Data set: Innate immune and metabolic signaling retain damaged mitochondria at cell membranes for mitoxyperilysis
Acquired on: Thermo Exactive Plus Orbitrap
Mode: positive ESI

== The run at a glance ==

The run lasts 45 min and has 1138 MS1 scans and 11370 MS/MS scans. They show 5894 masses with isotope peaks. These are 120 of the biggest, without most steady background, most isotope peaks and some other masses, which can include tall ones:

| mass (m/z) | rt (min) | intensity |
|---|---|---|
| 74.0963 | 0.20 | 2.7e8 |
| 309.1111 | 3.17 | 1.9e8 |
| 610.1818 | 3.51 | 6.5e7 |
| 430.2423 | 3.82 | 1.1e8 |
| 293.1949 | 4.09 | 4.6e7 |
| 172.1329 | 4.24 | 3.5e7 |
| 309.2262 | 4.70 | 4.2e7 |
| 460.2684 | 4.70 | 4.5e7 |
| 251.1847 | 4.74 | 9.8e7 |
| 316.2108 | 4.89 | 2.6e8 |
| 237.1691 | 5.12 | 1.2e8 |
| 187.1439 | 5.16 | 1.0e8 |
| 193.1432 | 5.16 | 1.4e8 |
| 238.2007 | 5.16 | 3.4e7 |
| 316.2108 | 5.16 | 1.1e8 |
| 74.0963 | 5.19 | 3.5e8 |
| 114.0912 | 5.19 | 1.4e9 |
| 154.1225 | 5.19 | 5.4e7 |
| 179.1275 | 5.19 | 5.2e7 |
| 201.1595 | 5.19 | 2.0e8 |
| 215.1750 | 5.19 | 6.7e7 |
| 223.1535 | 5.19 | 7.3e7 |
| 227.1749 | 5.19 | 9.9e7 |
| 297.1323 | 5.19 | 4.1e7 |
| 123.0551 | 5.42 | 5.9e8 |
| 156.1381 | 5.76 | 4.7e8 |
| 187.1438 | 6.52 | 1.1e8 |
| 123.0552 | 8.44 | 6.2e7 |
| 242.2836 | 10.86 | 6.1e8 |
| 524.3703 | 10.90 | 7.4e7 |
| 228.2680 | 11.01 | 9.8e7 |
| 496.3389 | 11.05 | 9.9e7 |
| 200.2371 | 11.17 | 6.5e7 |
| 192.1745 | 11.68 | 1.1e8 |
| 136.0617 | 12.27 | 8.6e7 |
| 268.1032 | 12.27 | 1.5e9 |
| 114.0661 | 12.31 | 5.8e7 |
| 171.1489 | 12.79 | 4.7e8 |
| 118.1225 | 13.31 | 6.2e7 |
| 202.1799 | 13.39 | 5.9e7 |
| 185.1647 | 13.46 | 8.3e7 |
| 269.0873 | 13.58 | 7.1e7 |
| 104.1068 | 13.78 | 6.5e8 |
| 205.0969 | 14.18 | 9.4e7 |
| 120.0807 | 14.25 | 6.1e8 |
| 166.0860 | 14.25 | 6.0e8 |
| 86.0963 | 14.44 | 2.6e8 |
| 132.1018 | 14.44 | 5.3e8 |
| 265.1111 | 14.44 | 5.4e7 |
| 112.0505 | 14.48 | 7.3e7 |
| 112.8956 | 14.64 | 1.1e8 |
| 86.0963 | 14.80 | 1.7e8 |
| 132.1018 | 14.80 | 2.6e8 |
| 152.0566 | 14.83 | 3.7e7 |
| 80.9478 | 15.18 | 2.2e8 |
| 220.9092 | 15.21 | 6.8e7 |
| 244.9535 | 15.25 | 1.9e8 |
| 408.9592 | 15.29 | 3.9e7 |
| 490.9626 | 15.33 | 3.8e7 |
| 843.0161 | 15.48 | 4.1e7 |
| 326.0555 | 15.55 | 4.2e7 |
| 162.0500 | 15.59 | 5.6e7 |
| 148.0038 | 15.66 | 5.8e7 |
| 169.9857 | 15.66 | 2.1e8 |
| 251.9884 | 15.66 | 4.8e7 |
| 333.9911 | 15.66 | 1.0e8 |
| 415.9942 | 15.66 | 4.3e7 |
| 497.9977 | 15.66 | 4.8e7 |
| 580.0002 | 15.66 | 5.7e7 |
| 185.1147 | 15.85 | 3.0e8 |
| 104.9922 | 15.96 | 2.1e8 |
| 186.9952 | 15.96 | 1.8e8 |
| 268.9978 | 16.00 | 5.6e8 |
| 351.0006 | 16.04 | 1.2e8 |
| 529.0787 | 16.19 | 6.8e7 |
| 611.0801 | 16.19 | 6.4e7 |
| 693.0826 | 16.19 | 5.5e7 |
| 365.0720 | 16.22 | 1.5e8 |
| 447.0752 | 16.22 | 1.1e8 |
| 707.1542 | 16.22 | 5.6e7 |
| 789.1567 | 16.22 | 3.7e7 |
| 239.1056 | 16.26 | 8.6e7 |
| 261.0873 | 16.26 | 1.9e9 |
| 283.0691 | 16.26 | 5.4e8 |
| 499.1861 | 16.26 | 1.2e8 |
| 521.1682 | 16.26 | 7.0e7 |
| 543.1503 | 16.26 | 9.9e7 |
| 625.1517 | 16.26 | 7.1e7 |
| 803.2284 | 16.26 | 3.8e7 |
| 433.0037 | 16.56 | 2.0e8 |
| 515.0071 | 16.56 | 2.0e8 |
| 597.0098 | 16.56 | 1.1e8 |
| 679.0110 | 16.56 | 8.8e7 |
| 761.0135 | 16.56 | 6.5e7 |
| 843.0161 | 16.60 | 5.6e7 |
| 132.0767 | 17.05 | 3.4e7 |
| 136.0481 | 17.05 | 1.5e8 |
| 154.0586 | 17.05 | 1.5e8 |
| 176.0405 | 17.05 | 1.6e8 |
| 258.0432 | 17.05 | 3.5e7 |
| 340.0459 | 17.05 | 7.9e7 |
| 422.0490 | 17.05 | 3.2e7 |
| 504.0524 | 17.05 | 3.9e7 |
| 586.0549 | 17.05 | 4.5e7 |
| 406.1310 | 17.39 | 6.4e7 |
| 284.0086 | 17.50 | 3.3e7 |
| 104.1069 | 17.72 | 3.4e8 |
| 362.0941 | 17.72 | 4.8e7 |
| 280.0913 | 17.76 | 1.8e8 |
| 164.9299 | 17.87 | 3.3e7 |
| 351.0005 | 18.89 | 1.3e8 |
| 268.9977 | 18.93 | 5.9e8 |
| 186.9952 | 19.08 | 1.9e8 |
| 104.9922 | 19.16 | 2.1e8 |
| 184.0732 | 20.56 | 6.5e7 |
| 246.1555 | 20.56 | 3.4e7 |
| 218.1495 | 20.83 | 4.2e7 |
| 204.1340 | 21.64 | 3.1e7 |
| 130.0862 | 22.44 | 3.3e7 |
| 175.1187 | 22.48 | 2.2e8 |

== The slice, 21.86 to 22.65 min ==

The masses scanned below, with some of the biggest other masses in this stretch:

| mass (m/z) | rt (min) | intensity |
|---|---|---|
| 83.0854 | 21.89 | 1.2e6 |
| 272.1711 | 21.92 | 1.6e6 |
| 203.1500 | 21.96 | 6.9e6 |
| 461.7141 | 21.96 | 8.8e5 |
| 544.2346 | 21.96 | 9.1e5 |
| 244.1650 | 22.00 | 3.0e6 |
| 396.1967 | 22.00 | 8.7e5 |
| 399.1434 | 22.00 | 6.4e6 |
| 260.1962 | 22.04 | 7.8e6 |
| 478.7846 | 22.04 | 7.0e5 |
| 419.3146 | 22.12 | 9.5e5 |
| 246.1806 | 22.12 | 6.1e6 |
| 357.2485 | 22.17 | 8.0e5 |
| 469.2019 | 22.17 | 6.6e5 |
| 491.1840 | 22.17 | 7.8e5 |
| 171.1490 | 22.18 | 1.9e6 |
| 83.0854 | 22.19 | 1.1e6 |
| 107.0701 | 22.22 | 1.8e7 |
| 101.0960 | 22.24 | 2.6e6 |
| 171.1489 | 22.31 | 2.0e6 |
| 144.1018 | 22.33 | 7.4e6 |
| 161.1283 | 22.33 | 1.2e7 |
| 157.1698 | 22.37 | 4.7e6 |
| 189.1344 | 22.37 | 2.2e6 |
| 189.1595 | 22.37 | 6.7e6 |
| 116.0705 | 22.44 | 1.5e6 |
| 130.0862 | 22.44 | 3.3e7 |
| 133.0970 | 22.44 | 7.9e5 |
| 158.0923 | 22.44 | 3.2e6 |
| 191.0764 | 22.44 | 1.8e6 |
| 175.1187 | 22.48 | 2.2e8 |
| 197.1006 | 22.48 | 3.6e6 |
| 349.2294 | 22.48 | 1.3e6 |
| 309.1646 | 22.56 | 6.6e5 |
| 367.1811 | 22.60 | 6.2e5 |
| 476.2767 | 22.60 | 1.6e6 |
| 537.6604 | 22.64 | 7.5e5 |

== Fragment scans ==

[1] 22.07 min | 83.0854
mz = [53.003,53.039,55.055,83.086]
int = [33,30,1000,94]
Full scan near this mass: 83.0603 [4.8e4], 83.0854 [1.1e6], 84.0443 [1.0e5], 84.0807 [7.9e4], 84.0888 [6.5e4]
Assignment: Composition C6H11+; not identified further. (p = 0.99)

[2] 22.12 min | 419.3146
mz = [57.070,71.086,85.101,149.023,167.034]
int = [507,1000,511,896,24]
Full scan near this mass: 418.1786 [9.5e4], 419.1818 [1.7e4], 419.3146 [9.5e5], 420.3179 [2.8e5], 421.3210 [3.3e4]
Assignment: Ion C26H43O4+; neutral C26H42O4, RDBE 6; structure open.

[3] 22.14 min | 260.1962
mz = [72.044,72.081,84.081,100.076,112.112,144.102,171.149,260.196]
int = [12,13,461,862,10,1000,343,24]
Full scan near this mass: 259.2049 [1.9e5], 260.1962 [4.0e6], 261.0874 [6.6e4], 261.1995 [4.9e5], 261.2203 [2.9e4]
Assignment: Likely formula C12H25N3O3 ([M+H]+, ion C12H26N3O3+). (p = 0.99). Class: Carboxylic acids and derivatives.
Ranked candidates for C12H25N3O3 [M+H]+:
- CC(=O)NCCCNCCCCNCCC(=O)O (in silico): 0.22
- something else: 0.78

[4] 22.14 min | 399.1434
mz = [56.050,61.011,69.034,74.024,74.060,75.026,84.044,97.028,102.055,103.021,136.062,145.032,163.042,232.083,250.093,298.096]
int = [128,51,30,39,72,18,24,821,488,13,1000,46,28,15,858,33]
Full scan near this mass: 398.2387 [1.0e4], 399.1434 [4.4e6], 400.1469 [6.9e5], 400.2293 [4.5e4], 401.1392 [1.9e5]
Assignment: Neutral formula C15H22N6O5S ([M+H]+); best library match S-adenosyl-L-methionine, SMILES C[S+](CCC(N)C(=O)[O-])CC1OC(n2cnc3c(N)ncnc32)C(O)C1O. Stereochemistry is not determined. (Nucleosides, nucleotides, and analogues / 5-deoxyribonucleosides)

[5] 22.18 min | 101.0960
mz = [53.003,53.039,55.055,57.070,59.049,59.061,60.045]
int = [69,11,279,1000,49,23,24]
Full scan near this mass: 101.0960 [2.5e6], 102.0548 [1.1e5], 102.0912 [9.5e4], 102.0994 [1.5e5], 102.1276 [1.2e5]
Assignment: Likely formula C6H12O ([M+H]+, ion C6H13O+). (p = 0.91). Class: Organooxygen compounds.
Ranked candidates:
- n-Butyl vinyl ether, C=COCCCC as [M+H]+: 0.16
- 2-Butoxyethanol, CCCCOCCO as [M+H-H2O]+: 0.04
- 1-ethenoxy-2-methylpropane, C=COCC(C)C as [M+H]+: 0.04
- 3-methylpentanal, CCC(C)CC=O as [M+H]+: 0.03
- 3,3-Dimethylbutyraldehyde, CC(C)(C)CC=O as [M+H]+: 0.03
- something else: 0.70

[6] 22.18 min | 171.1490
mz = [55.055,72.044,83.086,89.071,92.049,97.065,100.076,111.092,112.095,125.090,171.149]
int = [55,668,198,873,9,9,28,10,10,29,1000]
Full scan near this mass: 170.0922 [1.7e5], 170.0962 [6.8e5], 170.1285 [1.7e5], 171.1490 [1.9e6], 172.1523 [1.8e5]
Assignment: Composition C9H19N2O+; not identified further. (p = 1.00)

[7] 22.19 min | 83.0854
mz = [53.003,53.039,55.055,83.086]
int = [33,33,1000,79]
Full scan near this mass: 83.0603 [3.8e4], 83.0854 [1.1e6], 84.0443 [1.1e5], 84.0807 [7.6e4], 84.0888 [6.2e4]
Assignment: Composition C6H11+; not identified further. (p = 0.99)

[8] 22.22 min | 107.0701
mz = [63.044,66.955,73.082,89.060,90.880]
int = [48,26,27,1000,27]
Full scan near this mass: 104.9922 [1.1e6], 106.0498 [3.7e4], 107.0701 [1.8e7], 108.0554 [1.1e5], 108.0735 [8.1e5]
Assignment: Likely formula C4H10O3 ([M+H]+, ion C4H11O3+). (p = 0.77).
Ranked candidates for C4H10O3 [M+H]+:
- Diethylene glycol, OCCOCCO: 0.39
- 1,2,4-Butanetriol, OCCC(O)CO: 0.21
- 3-methoxypropane-1,2-diol, COCC(O)CO: 0.09
- something else: 0.31

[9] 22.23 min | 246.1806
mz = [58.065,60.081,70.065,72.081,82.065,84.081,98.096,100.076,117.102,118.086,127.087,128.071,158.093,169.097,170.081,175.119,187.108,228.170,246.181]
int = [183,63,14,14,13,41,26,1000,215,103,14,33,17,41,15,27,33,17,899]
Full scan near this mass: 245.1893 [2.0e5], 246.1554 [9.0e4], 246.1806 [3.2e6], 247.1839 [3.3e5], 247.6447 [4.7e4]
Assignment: Likely formula C11H24N3O3 ([M]+, ion C11H24N3O3+). (p = 0.71).
Ranked candidates for C11H24N3O3 [M]+:
- C[N+](C)(C)CC(=O)NCCCCC(N)C(=O)O: 0.22
- C[N+](C)(C)CC(=O)NC(CCCCN)C(=O)O (in silico): 0.12
- something else: 0.66

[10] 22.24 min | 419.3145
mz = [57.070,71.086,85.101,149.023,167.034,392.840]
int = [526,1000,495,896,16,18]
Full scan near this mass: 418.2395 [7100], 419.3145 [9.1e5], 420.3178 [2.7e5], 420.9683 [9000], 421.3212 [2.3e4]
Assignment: Formula only (level 4): C26H42O4, [M+H]+.

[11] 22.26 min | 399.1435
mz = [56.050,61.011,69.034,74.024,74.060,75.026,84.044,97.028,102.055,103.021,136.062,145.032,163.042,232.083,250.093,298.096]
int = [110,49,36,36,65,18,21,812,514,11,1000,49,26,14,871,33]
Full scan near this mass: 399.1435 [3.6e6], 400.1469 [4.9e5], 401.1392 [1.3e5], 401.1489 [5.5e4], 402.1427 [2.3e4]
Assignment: [M+H]+, C15H22N6O5S, C[S+](CCC(N)C(=O)[O-])CC1OC(n2cnc3c(N)ncnc32)C(O)C1O, S-adenosyl-L-methionine [level 2] Isomers are not excluded.

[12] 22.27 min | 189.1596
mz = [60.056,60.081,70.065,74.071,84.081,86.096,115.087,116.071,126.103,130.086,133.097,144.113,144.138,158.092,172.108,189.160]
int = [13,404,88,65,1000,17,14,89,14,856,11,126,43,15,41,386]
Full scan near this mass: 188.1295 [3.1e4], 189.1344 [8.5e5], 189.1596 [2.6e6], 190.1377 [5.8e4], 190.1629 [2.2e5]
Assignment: Composition C9H21N2O2+; not identified further. (p = 1.00) Class: Carboxylic acids and derivatives.

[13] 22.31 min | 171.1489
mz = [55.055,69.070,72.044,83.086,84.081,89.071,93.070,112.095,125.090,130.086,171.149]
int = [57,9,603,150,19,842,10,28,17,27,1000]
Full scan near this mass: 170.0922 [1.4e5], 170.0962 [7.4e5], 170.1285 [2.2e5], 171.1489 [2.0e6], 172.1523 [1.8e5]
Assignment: Likely formula C9H18N2O ([M+H]+, ion C9H19N2O+). (p = 0.90).
Ranked candidates for C9H18N2O [M+H]+:
- 3-Cyclohexyl-1,1-dimethylurea, CN(C)C(=O)NC1CCCCC1: 0.28
- something else: 0.72

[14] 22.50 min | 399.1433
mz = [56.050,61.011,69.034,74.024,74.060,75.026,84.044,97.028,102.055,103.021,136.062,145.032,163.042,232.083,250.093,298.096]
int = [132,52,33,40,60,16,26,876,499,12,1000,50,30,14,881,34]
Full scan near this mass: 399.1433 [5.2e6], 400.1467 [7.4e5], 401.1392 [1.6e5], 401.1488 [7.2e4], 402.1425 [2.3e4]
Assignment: Level 2: S-adenosyl-L-methionine | C15H22N6O5S | [M+H]+ | C[S+](CCC(N)C(=O)[O-])CC1OC(n2cnc3c(N)ncnc32)C(O)C1O. Belongs to Nucleosides, nucleotides, and analogues / 5-deoxyribonucleosides.

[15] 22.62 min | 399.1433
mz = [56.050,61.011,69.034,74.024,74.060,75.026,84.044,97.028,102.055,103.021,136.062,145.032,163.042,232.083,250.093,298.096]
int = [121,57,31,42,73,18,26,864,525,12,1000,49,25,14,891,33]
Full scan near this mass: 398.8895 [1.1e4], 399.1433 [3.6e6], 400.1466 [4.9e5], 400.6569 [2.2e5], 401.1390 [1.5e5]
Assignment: Level 2: S-adenosyl-L-methionine | C15H22N6O5S | [M+H]+ | C[S+](CCC(N)C(=O)[O-])CC1OC(n2cnc3c(N)ncnc32)C(O)C1O. Belongs to Nucleosides, nucleotides, and analogues > 5-deoxyribonucleosides.

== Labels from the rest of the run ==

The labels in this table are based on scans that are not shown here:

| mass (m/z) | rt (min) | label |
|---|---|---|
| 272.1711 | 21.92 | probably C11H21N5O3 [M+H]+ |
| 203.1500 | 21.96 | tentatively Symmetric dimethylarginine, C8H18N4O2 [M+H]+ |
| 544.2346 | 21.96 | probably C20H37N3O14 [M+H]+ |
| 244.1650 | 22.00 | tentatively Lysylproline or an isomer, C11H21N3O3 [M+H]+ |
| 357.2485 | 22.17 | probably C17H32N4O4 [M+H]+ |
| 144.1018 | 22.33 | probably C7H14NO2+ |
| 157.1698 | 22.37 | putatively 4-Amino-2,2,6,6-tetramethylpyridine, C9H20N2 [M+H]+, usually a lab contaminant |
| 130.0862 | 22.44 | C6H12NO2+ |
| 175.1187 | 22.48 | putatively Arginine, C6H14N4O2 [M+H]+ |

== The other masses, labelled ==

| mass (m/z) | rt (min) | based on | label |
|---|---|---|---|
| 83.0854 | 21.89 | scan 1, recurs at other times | C6H11+ (perhaps background, or a peak's tail) |
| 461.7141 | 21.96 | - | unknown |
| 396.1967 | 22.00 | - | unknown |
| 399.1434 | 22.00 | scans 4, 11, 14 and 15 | putatively S-adenosyl-L-methionine, C15H22N6O5S [M+H]+ |
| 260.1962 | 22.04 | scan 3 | probably C12H25N3O3 [M+H]+ |
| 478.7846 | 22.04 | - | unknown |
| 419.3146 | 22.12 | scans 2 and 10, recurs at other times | probably C26H42O4 [M+H]+ (perhaps background, or a peak's tail) |
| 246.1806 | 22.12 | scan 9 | probably C11H24N3O3 [M]+ |
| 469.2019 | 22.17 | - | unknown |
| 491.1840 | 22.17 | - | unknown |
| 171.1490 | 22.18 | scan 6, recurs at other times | C9H19N2O+ (perhaps background, or a peak's tail) |
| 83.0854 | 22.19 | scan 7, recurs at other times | C6H11+ (perhaps background, or a peak's tail) |
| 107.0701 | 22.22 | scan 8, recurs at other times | probably C4H10O3 [M+H]+ (perhaps background, or a peak's tail) |
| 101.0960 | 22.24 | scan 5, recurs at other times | probably C6H12O [M+H]+ (perhaps background, or a peak's tail) |
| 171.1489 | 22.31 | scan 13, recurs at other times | probably C9H18N2O [M+H]+ (perhaps background, or a peak's tail) |
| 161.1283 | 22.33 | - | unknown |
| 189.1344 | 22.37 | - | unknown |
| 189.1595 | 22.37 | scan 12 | C9H21N2O2+ |
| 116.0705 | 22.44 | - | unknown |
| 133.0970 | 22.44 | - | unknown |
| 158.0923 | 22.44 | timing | probably [M+H-NH3]+ of the molecule that gives 175.1187 (putatively Arginine) |
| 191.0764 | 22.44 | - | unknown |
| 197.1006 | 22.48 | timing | probably [M+Na]+ of the molecule that gives 175.1187 (putatively Arginine) |
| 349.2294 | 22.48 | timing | probably [2M+H]+ of the molecule that gives 175.1187 (putatively Arginine) |
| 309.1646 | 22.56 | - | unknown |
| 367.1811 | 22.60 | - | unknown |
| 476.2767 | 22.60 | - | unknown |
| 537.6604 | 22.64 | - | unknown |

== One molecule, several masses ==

- At 22.48 min, 4 masses probably come from one molecule, putatively Arginine (C6H14N4O2): 175.1187 [M+H]+, 197.1006 [M+Na]+, 349.2294 [2M+H]+ and 158.0923 [M+H-NH3]+.